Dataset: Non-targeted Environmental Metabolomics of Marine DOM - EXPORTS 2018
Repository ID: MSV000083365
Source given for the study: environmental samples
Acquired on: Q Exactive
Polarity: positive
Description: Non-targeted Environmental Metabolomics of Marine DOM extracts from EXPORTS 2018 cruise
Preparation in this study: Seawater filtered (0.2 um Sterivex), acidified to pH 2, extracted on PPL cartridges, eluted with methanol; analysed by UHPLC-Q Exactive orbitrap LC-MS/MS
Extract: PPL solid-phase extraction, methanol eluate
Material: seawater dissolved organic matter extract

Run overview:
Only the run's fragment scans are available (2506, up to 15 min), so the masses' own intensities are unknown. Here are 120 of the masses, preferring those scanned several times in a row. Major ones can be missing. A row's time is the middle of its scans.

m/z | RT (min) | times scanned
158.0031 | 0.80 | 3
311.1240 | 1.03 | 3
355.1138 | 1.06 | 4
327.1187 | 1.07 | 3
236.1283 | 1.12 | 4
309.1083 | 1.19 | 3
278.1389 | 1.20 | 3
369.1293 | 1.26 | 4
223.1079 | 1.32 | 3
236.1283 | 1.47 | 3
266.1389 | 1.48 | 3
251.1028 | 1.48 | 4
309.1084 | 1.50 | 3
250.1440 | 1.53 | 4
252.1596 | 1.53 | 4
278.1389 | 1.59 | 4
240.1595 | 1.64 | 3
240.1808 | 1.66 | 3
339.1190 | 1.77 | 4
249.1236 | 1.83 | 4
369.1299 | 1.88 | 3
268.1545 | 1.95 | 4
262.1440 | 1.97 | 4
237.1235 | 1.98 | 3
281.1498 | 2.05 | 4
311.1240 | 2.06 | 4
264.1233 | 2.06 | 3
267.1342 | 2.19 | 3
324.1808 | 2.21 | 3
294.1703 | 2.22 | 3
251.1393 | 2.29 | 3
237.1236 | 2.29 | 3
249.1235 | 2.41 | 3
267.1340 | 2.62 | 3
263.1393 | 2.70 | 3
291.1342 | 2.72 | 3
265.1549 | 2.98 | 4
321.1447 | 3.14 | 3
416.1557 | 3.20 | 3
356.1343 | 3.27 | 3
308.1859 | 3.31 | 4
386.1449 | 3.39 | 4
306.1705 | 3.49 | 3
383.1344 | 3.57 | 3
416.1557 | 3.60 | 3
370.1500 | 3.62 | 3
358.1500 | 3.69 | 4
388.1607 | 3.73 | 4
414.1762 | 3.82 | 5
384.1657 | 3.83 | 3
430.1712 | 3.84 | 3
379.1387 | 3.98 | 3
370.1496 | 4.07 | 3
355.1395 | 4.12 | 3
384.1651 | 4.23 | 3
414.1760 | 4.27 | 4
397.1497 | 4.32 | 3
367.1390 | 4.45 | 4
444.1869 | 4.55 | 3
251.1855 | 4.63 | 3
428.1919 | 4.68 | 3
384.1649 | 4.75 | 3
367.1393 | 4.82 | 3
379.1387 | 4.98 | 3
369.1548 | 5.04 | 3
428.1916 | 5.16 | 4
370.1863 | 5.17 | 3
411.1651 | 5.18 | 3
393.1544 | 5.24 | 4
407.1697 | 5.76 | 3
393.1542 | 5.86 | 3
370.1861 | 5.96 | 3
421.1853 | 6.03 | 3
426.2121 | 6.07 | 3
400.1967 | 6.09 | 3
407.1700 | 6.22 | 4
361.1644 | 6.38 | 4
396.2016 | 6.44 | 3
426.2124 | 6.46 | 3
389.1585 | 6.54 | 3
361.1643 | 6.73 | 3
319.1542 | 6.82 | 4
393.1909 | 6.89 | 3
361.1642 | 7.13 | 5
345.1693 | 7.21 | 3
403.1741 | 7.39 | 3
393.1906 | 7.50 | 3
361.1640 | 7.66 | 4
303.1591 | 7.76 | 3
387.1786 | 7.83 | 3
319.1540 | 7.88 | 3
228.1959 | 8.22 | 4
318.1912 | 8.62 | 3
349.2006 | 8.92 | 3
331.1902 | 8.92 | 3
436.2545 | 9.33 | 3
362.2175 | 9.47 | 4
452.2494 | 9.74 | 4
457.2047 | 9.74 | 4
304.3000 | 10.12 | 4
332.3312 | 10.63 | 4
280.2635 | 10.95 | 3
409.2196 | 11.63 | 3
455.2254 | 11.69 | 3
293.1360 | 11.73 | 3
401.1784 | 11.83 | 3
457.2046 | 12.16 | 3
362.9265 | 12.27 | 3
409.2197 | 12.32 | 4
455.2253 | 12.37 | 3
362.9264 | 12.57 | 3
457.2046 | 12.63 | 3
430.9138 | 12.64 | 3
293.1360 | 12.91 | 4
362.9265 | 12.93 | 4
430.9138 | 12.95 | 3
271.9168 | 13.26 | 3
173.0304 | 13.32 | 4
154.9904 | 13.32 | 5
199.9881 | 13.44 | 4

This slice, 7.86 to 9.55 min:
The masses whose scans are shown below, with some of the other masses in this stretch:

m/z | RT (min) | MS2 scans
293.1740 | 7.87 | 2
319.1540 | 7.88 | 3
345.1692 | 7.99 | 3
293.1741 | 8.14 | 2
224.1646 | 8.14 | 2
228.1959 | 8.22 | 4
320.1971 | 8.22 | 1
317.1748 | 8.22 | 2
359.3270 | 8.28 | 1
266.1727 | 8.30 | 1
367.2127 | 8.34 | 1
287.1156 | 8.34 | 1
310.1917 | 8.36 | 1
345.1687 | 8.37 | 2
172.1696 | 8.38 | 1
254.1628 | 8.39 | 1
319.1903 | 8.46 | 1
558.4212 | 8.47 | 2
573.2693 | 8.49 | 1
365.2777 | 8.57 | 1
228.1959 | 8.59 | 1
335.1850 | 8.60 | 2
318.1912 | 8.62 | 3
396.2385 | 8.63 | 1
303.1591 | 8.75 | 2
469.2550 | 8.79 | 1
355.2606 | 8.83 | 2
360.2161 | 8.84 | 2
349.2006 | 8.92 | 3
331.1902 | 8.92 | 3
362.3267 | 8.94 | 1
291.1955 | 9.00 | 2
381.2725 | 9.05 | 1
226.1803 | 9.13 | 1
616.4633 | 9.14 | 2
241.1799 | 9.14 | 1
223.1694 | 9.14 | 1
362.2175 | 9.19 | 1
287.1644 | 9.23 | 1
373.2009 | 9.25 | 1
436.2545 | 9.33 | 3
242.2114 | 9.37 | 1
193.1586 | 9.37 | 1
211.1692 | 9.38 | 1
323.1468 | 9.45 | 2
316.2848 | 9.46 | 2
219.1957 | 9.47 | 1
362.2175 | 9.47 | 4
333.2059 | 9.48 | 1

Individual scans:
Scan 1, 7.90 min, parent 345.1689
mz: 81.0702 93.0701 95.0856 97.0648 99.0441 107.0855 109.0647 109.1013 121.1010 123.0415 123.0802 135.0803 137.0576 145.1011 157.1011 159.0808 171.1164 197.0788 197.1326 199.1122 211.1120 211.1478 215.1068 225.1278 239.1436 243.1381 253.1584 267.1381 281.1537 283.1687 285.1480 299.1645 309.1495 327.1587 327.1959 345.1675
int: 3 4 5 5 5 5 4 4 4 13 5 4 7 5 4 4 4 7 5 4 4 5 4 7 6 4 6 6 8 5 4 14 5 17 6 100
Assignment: Precursor loses H2O to 327.1587, CH2O2 to 299.1645, C2H4O2 to 285.1480, CH2O2 + H2O to 281.1537. By mass alone: 171.1164 C13H15+, 157.1011 C12H13+, 145.1011 C11H13+, 135.0803 C9H11O+, 121.1010 C9H13+, 109.1013 C8H13+, 109.0647 C7H9O+, 107.0855 C8H11+, 99.0441 C5H7O2+, 97.0648 C6H9O+, 95.0856 C7H11+, 93.0701 C7H9+, 81.0702 C6H9+. Formula: undetermined. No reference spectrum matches.

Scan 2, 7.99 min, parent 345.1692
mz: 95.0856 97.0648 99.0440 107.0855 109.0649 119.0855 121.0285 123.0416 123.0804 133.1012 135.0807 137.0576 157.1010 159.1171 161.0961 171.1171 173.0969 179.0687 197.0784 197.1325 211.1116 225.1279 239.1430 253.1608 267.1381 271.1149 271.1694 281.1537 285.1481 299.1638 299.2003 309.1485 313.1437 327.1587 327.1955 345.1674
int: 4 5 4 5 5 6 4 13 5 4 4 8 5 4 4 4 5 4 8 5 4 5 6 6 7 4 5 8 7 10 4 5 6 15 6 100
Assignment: Precursor loses H2O to 327.1587, CH2O2 to 299.1638, C2H4O2 to 285.1481, CH2O2 + H2O to 281.1537. By mass alone: 171.1171 C13H15+, 159.1171 C12H15+, 157.1010 C12H13+, 135.0807 C9H11O+, 133.1012 C10H13+, 119.0855 C9H11+, 109.0649 C7H9O+, 107.0855 C8H11+, 99.0440 C5H7O2+, 97.0648 C6H9O+, 95.0856 C7H11+. Formula: undetermined. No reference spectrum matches.

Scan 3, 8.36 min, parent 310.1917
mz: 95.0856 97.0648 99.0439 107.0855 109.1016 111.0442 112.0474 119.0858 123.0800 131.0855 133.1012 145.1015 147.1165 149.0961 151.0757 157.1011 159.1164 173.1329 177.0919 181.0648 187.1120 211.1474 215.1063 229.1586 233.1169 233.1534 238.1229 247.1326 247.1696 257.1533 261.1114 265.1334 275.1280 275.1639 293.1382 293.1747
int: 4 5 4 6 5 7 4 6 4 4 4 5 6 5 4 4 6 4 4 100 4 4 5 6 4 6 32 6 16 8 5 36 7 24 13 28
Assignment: Ion formula probably C19H24N3O+. This ion alone may not settle the call.
Peak assignments: 95.0856 C7H11+; 97.0648 C6H9O+; 107.0855 C8H11+; 109.1016 C8H13+; 119.0858 C9H11+; 131.0855 C10H11+; 133.1012 C10H13+; 145.1015 C11H13+; 147.1165 C11H15+; 149.0961 C10H13O+; 159.1164 C12H15+; 173.1329 C13H17+; 181.0648 C13H9O+; 187.1120 C13H15O+; 229.1586 C16H21O+ (C3H3N3 lost); 238.1229 C16H16NO+ (C3H8N2 lost); 265.1334 C17H17N2O+ (C2H7N lost)

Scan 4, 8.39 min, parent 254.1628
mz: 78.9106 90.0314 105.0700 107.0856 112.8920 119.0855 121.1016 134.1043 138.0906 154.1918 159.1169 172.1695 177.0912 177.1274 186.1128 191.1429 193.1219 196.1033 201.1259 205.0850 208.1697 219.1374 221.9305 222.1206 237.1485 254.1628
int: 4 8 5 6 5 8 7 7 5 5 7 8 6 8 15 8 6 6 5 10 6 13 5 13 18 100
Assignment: By mass alone: 172.1695 C10H22NO+, 159.1169 C12H15+, 121.1016 C9H13+, 119.0855 C9H11+, 107.0856 C8H11+, 105.0700 C8H9+. Formula: undetermined. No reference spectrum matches.

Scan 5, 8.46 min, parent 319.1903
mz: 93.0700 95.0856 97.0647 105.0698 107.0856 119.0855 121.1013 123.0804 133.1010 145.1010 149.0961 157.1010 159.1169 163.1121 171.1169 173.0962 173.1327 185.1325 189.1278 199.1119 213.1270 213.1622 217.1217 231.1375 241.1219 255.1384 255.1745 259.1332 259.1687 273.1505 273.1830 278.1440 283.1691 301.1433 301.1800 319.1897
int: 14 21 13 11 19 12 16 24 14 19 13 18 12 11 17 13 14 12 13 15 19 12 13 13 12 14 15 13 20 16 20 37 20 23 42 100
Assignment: Composition C19H27O4+; not identified further.
Peak assignments: 93.0700 C7H9+; 95.0856 C7H11+; 97.0647 C6H9O+; 105.0698 C8H9+; 107.0856 C8H11+; 119.0855 C9H11+; 121.1013 C9H13+; 133.1010 C10H13+; 145.1010 C11H13+; 149.0961 C10H13O+; 157.1010 C12H13+; 159.1169 C12H15+; 163.1121 C11H15O+; 171.1169 C13H15+; 173.0962 C12H13O+; 173.1327 C13H17+; 185.1325 C14H17+; 189.1278 C13H17O+; 199.1119 C14H15O+; 213.1270 C15H17O+; 217.1217 C14H17O2+; 231.1375 C15H19O2+ (C4H8O2 lost); 241.1219 C16H17O2+; 255.1384 C17H19O2+; 255.1745 C18H23O+ (CH2O2 + H2O lost); 259.1332 C16H19O3+ (C3H8O lost); 259.1687 C17H23O2+ (C2H4O2 lost); 283.1691 C19H23O2+ (2 H2O lost); 301.1800 C19H25O3+ (H2O lost); 319.1897 C19H27O4+ precursor

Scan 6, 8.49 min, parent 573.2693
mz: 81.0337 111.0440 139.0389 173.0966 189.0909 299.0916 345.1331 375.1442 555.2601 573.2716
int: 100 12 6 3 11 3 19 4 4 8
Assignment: Composition C31H41O10+; not identified further.
Peak assignments: 81.0337 C5H5O+; 111.0440 C6H7O2+; 139.0389 C7H7O3+; 189.0909 C12H13O2+; 345.1331 C19H21O6+; 375.1442 C20H23O7+; 573.2716 C31H41O10+ precursor

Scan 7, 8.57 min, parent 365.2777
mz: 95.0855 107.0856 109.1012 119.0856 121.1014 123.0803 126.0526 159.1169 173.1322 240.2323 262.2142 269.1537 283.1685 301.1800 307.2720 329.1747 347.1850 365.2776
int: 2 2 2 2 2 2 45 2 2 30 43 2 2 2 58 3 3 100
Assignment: Lauramidopropyl betaine, CCCCCCCCCCCC(=O)NCCC[N+](C)(C)CC(=O)[O-] or a close isomer (C19H38N2O3, [M+Na]+). Class: Carboxylic acids and derivatives.
Peak assignments: 126.0526 C4H9NNaO2+; 240.2323 C15H30NO+; 262.2142 C15H29NNaO+; 307.2720 C17H36N2NaO+ (C2H2O2 lost); 365.2776 C19H38N2NaO3+ precursor

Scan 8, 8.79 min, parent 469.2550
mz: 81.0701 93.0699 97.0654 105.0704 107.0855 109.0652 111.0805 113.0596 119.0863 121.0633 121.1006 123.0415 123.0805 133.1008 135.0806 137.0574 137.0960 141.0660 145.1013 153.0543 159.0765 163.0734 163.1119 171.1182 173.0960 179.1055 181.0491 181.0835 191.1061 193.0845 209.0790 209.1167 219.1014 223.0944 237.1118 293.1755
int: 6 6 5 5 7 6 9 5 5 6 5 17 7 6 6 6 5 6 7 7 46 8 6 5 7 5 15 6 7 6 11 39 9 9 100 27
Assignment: By mass alone: 163.1119 C11H15O+, 159.0765 C6H11N2O3+, 153.0543 C8H9O3+, 145.1013 C11H13+, 141.0660 C6H9N2O2+, 135.0806 C9H11O+, 133.1008 C10H13+, 111.0805 C7H11O+, 109.0652 C7H9O+, 107.0855 C8H11+, 93.0699 C7H9+, 81.0701 C6H9+. Formula: undetermined. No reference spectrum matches.

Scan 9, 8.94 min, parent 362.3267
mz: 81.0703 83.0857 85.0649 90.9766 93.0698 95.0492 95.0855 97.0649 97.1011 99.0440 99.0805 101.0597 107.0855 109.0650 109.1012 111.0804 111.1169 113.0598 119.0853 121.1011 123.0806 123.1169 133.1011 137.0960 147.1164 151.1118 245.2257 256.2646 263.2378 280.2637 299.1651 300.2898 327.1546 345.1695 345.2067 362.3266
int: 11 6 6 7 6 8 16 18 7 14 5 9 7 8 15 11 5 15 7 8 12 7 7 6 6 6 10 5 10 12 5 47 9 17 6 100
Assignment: Ion formula probably C20H44NO4+. This spectrum alone may not be enough to confirm it.
Peak assignments: 81.0703 C6H9+; 83.0857 C6H11+; 85.0649 C5H9O+; 93.0698 C7H9+; 95.0492 C6H7O+; 95.0855 C7H11+; 97.0649 C6H9O+; 97.1011 C7H13+; 99.0440 C5H7O2+; 99.0805 C6H11O+; 101.0597 C5H9O2+; 107.0855 C8H11+; 109.0650 C7H9O+; 109.1012 C8H13+; 111.0804 C7H11O+; 111.1169 C8H15+; 113.0598 C6H9O2+; 119.0853 C9H11+; 121.1011 C9H13+; 123.1169 C9H15+; 133.1011 C10H13+; 137.0960 C9H13O+; 147.1164 C11H15+; 151.1118 C10H15O+; 245.2257 C18H29+; 256.2646 C16H34NO+; 263.2378 C18H31O+; 280.2637 C18H34NO+; 300.2898 C18H38NO2+ (C2H6O2 lost); 362.3266 C20H44NO4+ precursor

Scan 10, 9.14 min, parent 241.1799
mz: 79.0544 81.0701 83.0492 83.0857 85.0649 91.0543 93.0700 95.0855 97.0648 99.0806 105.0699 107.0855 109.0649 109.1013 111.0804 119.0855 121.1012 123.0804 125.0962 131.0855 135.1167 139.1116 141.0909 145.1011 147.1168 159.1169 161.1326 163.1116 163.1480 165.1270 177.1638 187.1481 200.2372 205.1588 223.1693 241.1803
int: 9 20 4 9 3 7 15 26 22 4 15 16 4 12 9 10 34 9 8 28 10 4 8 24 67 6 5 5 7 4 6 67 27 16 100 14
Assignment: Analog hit: FA 18:2;O | [M+H]+ | delta -56.0626 | -C4H8. 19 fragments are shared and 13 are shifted. Likely C14H24O3, observed as [M+H]+. Suggests C4H8 fewer (shorter chain). The formula is firmer than the structure.
Peak assignments: 79.0544 C6H7+; 81.0701 C6H9+; 83.0492 C5H7O+; 83.0857 C6H11+; 91.0543 C7H7+; 93.0700 C7H9+; 95.0855 C7H11+; 97.0648 C6H9O+; 99.0806 C6H11O+; 105.0699 C8H9+; 107.0855 C8H11+; 109.0649 C7H9O+; 109.1013 C8H13+; 111.0804 C7H11O+; 119.0855 C9H11+; 121.1012 C9H13+; 125.0962 C8H13O+; 131.0855 C10H11+; 135.1167 C10H15+; 139.1116 C9H15O+; 141.0909 C8H13O2+; 145.1011 C11H13+; 147.1168 C11H15+; 159.1169 C12H15+; 161.1326 C12H17+; 163.1116 C11H15O+; 163.1480 C12H19+ (C2H6O3 lost); 165.1270 C11H17O+ (C3H8O2 lost); 177.1638 C13H21+ (CH2O2 + H2O lost); 187.1481 C14H19+ (3 H2O lost); 205.1588 C14H21O+ (2 H2O lost); 223.1693 C14H23O2+ (H2O lost); 241.1803 C14H25O3+ precursor

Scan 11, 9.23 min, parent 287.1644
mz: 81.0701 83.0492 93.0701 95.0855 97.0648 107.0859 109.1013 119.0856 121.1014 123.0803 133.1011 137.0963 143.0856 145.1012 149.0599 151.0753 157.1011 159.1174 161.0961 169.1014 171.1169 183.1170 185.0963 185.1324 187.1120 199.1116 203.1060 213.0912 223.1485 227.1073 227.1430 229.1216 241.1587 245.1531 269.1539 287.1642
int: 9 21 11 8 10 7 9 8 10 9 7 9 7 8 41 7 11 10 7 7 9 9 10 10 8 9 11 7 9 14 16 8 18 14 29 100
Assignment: Composition C18H23O3+; not identified further.
Peak assignments: 81.0701 C6H9+; 83.0492 C5H7O+; 93.0701 C7H9+; 95.0855 C7H11+; 97.0648 C6H9O+; 107.0859 C8H11+; 109.1013 C8H13+; 119.0856 C9H11+; 121.1014 C9H13+; 133.1011 C10H13+; 137.0963 C9H13O+; 143.0856 C11H11+; 145.1012 C11H13+; 149.0599 C9H9O2+; 151.0753 C9H11O2+; 157.1011 C12H13+; 159.1174 C12H15+; 161.0961 C11H13O+; 169.1014 C13H13+; 171.1169 C13H15+; 183.1170 C14H15+; 185.0963 C13H13O+; 185.1324 C14H17+; 187.1120 C13H15O+; 199.1116 C14H15O+ (C4H8O2 lost); 203.1060 C13H15O2+ (C5H8O lost); 213.0912 C14H13O2+ (C4H10O lost); 223.1485 C17H19+ (CH2O2 + H2O lost); 227.1073 C15H15O2+ (C3H8O lost); 227.1430 C16H19O+ (C2H4O2 lost); 229.1216 C15H17O2+ (C3H6O lost); 241.1587 C17H21O+ (CH2O2 lost); 245.1531 C16H21O2+ (C2H2O lost); 269.1539 C18H21O2+ (H2O lost); 287.1642 C18H23O3+ precursor

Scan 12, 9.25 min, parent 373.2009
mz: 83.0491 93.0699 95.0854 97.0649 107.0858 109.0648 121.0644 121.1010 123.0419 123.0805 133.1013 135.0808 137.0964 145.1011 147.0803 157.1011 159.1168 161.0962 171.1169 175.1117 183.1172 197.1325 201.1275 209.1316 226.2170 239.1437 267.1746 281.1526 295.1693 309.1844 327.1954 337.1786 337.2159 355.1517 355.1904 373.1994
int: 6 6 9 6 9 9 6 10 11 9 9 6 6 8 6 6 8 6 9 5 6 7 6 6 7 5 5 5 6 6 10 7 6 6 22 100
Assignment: Composition C22H29O5+; not identified further.
Peak assignments: 83.0491 C5H7O+; 93.0699 C7H9+; 95.0854 C7H11+; 97.0649 C6H9O+; 107.0858 C8H11+; 109.0648 C7H9O+; 121.0644 C8H9O+; 121.1010 C9H13+; 133.1013 C10H13+; 135.0808 C9H11O+; 137.0964 C9H13O+; 145.1011 C11H13+; 147.0803 C10H11O+; 157.1011 C12H13+; 159.1168 C12H15+; 161.0962 C11H13O+; 171.1169 C13H15+; 175.1117 C12H15O+; 183.1172 C14H15+; 197.1325 C15H17+; 201.1275 C14H17O+; 209.1316 C16H17+; 239.1437 C17H19O+; 267.1746 C19H23O+; 295.1693 C20H23O2+ (C2H6O3 lost); 309.1844 C21H25O2+ (CH2O2 + H2O lost); 327.1954 C21H27O3+ (CH2O2 lost); 355.1904 C22H27O4+ (H2O lost); 373.1994 C22H29O5+ precursor
Structure candidates, most likely first: Neoquassin, COC1=CC(C)C2CC3OC(O)CC4C(C)=C(OC)C(=O)C(C2(C)C1=O)C34C as [M+H-H2O]+, p=0.12; CC1CC2C(C(=O)CC3(C)C(C(=O)C(=O)O)CCC23)C2(C)CCC(=O)C=C12 as [M+H]+, p=0.04; meprednisone, CC1CC2C3CCC4=CC(=O)C=CC4(C)C3C(=O)CC2(C)C1(O)C(=O)CO as [M+H]+, p=0.03; none of these, p=0.81

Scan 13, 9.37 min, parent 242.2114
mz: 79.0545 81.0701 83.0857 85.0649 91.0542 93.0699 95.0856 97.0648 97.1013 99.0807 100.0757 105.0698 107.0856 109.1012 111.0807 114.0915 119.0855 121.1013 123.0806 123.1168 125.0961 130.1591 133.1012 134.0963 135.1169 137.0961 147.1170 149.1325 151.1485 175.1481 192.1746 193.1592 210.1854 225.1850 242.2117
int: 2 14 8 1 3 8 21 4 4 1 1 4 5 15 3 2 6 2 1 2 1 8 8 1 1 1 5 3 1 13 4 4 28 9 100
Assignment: Composition C14H28NO2+; not identified further.
Peak assignments: 79.0545 C6H7+; 81.0701 C6H9+; 83.0857 C6H11+; 91.0542 C7H7+; 93.0699 C7H9+; 95.0856 C7H11+; 97.0648 C6H9O+; 97.1013 C7H13+; 100.0757 C5H10NO+; 105.0698 C8H9+; 107.0856 C8H11+; 109.1012 C8H13+; 111.0807 C7H11O+; 114.0915 C6H12NO+; 119.0855 C9H11+; 121.1013 C9H13+; 123.1168 C9H15+; 130.1591 C8H20N+; 133.1012 C10H13+; 147.1170 C11H15+; 149.1325 C11H17+; 151.1485 C11H19+ (C3H9NO2 lost); 175.1481 C13H19+; 192.1746 C13H22N+; 193.1592 C13H21O+; 210.1854 C13H24NO+ (CH4O lost); 225.1850 C14H25O2+ (NH3 lost); 242.2117 C14H28NO2+ precursor

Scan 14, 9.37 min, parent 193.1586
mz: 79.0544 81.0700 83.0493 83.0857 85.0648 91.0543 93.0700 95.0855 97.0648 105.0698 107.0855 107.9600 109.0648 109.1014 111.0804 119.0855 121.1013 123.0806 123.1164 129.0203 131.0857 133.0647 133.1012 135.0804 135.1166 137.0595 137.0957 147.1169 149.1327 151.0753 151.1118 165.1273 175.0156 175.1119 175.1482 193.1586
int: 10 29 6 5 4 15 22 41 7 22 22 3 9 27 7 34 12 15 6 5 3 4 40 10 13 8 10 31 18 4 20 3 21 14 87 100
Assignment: Composition C13H21O+; not identified further. Possibly formed in the source.
Peak assignments: 79.0544 C6H7+; 81.0700 C6H9+; 83.0493 C5H7O+; 83.0857 C6H11+; 85.0648 C5H9O+; 91.0543 C7H7+; 93.0700 C7H9+; 95.0855 C7H11+ (C6H10O lost); 97.0648 C6H9O+ (C7H12 lost); 105.0698 C8H9+ (C5H12O lost); 107.0855 C8H11+ (C5H10O lost); 109.0648 C7H9O+ (C6H12 lost); 109.1014 C8H13+ (C5H8O lost); 111.0804 C7H11O+ (C6H10 lost); 119.0855 C9H11+ (C4H10O lost); 121.1013 C9H13+ (C4H8O lost); 123.1164 C9H15+ (C4H6O lost); 133.1012 C10H13+ (C3H8O lost); 135.0804 C9H11O+ (C4H10 lost); 135.1166 C10H15+ (C3H6O lost); 137.0957 C9H13O+ (C4H8 lost); 147.1169 C11H15+ (C2H6O lost); 149.1327 C11H17+ (C2H4O lost); 151.1118 C10H15O+ (C3H6 lost); 175.1482 C13H19+ (H2O lost); 193.1586 C13H21O+ precursor

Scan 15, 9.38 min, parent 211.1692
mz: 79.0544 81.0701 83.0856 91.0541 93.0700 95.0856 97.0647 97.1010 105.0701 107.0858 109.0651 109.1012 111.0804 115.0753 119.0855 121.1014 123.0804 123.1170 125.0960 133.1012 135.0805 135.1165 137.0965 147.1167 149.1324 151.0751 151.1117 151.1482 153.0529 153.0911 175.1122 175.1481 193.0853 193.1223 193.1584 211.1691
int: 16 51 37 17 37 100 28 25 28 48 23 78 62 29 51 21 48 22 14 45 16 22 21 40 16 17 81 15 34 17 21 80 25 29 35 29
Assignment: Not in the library, but it fragments like 5-Dodecanolide (CCCCCCCC1CCCC(=O)O1) offset by +12.0000 = +C. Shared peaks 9, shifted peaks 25. Formula C13H22O2, [M+H]+. Treat the relationship as a lead only.
Peak assignments: 79.0544 C6H7+; 81.0701 C6H9+; 83.0856 C6H11+; 91.0541 C7H7+; 93.0700 C7H9+; 95.0856 C7H11+; 97.0647 C6H9O+; 97.1010 C7H13+; 105.0701 C8H9+; 107.0858 C8H11+; 109.0651 C7H9O+; 109.1012 C8H13+; 111.0804 C7H11O+; 115.0753 C6H11O2+ (C7H12 lost); 121.1014 C9H13+ (C4H10O2 lost); 123.1170 C9H15+ (C4H8O2 lost); 125.0960 C8H13O+ (C5H10O lost); 133.1012 C10H13+; 135.1165 C10H15+ (C3H8O2 lost); 137.0965 C9H13O+ (C4H10O lost); 147.1167 C11H15+; 151.1117 C10H15O+ (C3H8O lost); 153.0911 C9H13O2+ (C4H10 lost); 175.1481 C13H19+ (2 H2O lost); 193.1584 C13H21O+ (H2O lost); 211.1691 C13H23O2+ precursor

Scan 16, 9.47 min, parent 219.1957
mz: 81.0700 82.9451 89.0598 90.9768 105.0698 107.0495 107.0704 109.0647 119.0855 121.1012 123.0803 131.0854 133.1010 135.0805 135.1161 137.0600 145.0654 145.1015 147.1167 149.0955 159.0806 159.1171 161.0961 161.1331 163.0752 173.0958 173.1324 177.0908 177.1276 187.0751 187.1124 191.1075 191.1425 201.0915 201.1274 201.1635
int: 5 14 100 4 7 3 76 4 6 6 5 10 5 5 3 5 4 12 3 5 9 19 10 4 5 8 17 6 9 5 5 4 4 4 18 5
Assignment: Ion C12H27O3+, likely [M+H]+ of C12H26O3; structure open.
Peak assignments: 81.0700 C6H9+; 107.0704 C4H11O3+; 121.1012 C9H13+

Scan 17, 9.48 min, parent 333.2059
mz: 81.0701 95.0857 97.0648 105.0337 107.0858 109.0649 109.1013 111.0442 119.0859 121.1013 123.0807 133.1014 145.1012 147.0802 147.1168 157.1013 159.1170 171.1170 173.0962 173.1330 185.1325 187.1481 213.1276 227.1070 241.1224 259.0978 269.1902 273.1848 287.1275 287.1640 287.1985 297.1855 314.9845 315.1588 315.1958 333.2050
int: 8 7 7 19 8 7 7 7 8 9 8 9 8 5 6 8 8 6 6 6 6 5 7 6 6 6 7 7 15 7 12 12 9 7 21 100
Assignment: Composition C20H29O4+; not identified further.
Peak assignments: 81.0701 C6H9+; 95.0857 C7H11+; 97.0648 C6H9O+; 105.0337 C7H5O+; 107.0858 C8H11+; 109.0649 C7H9O+; 109.1013 C8H13+; 111.0442 C6H7O2+; 119.0859 C9H11+; 121.1013 C9H13+; 133.1014 C10H13+; 145.1012 C11H13+; 147.0802 C10H11O+; 147.1168 C11H15+; 157.1013 C12H13+; 159.1170 C12H15+; 171.1170 C13H15+; 173.0962 C12H13O+; 173.1330 C13H17+; 185.1325 C14H17+; 187.1481 C14H19+; 213.1276 C15H17O+; 269.1902 C19H25O+ (CH2O2 + H2O lost); 273.1848 C18H25O2+ (C2H4O2 lost); 287.1640 C18H23O3+ (C2H6O lost); 297.1855 C20H25O2+ (2 H2O lost); 315.1958 C20H27O3+ (H2O lost); 333.2050 C20H29O4+ precursor

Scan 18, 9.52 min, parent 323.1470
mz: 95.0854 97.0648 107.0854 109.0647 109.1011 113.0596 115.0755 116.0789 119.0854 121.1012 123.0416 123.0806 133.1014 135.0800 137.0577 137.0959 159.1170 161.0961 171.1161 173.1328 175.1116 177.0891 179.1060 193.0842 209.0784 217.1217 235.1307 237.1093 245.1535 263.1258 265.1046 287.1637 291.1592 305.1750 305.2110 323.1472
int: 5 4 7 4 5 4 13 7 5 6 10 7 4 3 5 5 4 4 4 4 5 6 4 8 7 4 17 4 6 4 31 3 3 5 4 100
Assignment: Ion C15H24NaO6+, likely [M+Na]+ of C15H24O6; structure open.
Peak assignments: 95.0854 C7H11+; 97.0648 C6H9O+; 107.0854 C8H11+; 109.0647 C7H9O+; 109.1011 C8H13+; 113.0596 C6H9O2+; 115.0755 C6H11O2+; 119.0854 C9H11+; 121.1012 C9H13+; 123.0416 C5H8NaO2+; 133.1014 C10H13+; 135.0800 C9H11O+; 137.0577 C6H10NaO2+; 137.0959 C9H13O+; 159.1170 C12H15+; 161.0961 C11H13O+; 171.1161 C13H15+; 173.1328 C13H17+; 175.1116 C12H15O+; 177.0891 C9H14NaO2+; 179.1060 C11H15O2+; 193.0842 C9H14NaO3+; 209.0784 C9H14NaO4+; 217.1217 C14H17O2+; 235.1307 C12H20NaO3+ (C3H4O3 lost); 237.1093 C11H18NaO4+ (C4H6O2 lost); 263.1258 C13H20NaO4+ (C2H4O2 lost); 265.1046 C12H18NaO5+ (C3H6O lost); 323.1472 C15H24NaO6+ precursor

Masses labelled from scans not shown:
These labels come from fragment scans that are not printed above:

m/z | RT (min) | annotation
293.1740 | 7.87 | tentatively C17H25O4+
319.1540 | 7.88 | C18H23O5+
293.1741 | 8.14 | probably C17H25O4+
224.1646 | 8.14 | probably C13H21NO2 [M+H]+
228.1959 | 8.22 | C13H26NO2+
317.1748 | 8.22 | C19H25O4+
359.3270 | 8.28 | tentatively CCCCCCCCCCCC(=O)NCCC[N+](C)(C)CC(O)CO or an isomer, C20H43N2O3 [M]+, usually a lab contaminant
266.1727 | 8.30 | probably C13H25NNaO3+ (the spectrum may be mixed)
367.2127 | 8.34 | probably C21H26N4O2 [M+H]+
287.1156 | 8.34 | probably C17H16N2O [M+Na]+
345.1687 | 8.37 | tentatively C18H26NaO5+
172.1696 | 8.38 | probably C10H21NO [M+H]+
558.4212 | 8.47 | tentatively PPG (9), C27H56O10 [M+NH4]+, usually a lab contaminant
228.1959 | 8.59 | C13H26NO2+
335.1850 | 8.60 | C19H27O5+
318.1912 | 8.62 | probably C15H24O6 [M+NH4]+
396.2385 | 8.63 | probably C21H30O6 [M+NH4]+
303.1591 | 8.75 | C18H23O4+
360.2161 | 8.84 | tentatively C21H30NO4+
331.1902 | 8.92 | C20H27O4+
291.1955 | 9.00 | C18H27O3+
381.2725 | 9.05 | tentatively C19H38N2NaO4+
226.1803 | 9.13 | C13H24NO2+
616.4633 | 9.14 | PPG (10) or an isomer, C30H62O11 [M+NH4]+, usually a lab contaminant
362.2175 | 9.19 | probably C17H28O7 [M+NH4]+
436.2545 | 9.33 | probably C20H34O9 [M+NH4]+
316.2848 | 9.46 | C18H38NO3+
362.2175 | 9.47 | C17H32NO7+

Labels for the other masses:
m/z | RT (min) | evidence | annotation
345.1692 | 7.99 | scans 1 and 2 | unassigned
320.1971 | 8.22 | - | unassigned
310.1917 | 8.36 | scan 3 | tentatively C19H24N3O+
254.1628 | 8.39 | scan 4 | unassigned
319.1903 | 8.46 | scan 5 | C19H27O4+
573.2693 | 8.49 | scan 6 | C31H41O10+
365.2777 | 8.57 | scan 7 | Lauramidopropyl betaine or an isomer, C19H38N2O3 [M+Na]+, usually a lab contaminant
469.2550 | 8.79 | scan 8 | unassigned
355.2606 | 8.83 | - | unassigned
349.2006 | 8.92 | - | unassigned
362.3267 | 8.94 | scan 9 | tentatively C20H44NO4+
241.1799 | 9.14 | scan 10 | probably C14H24O3 [M+H]+
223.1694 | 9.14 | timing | probably [M+H-H2O]+ of the molecule that gives 241.1799 (C14H24O3)
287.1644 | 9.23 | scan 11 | C18H23O3+
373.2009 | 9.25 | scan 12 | C22H29O5+
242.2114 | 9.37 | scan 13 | C14H28NO2+
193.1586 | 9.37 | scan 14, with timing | probably [M+H-H2O]+ of the molecule that gives 211.1692 (C13H22O2)
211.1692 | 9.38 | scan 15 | probably C13H22O2 [M+H]+
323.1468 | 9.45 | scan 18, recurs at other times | probably C15H24O6 [M+Na]+ (perhaps background, or a peak's tail)
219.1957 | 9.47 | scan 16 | probably C12H26O3 [M+H]+
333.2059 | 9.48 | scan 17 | C20H29O4+

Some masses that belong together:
- At 9.14 min, 2 masses probably come from one molecule, C14H24O3: 241.1799 [M+H]+ and 223.1694 [M+H-H2O]+.
- At 9.38 min, 2 masses probably come from one molecule, C13H22O2: 211.1692 [M+H]+ and 193.1586 [M+H-H2O]+.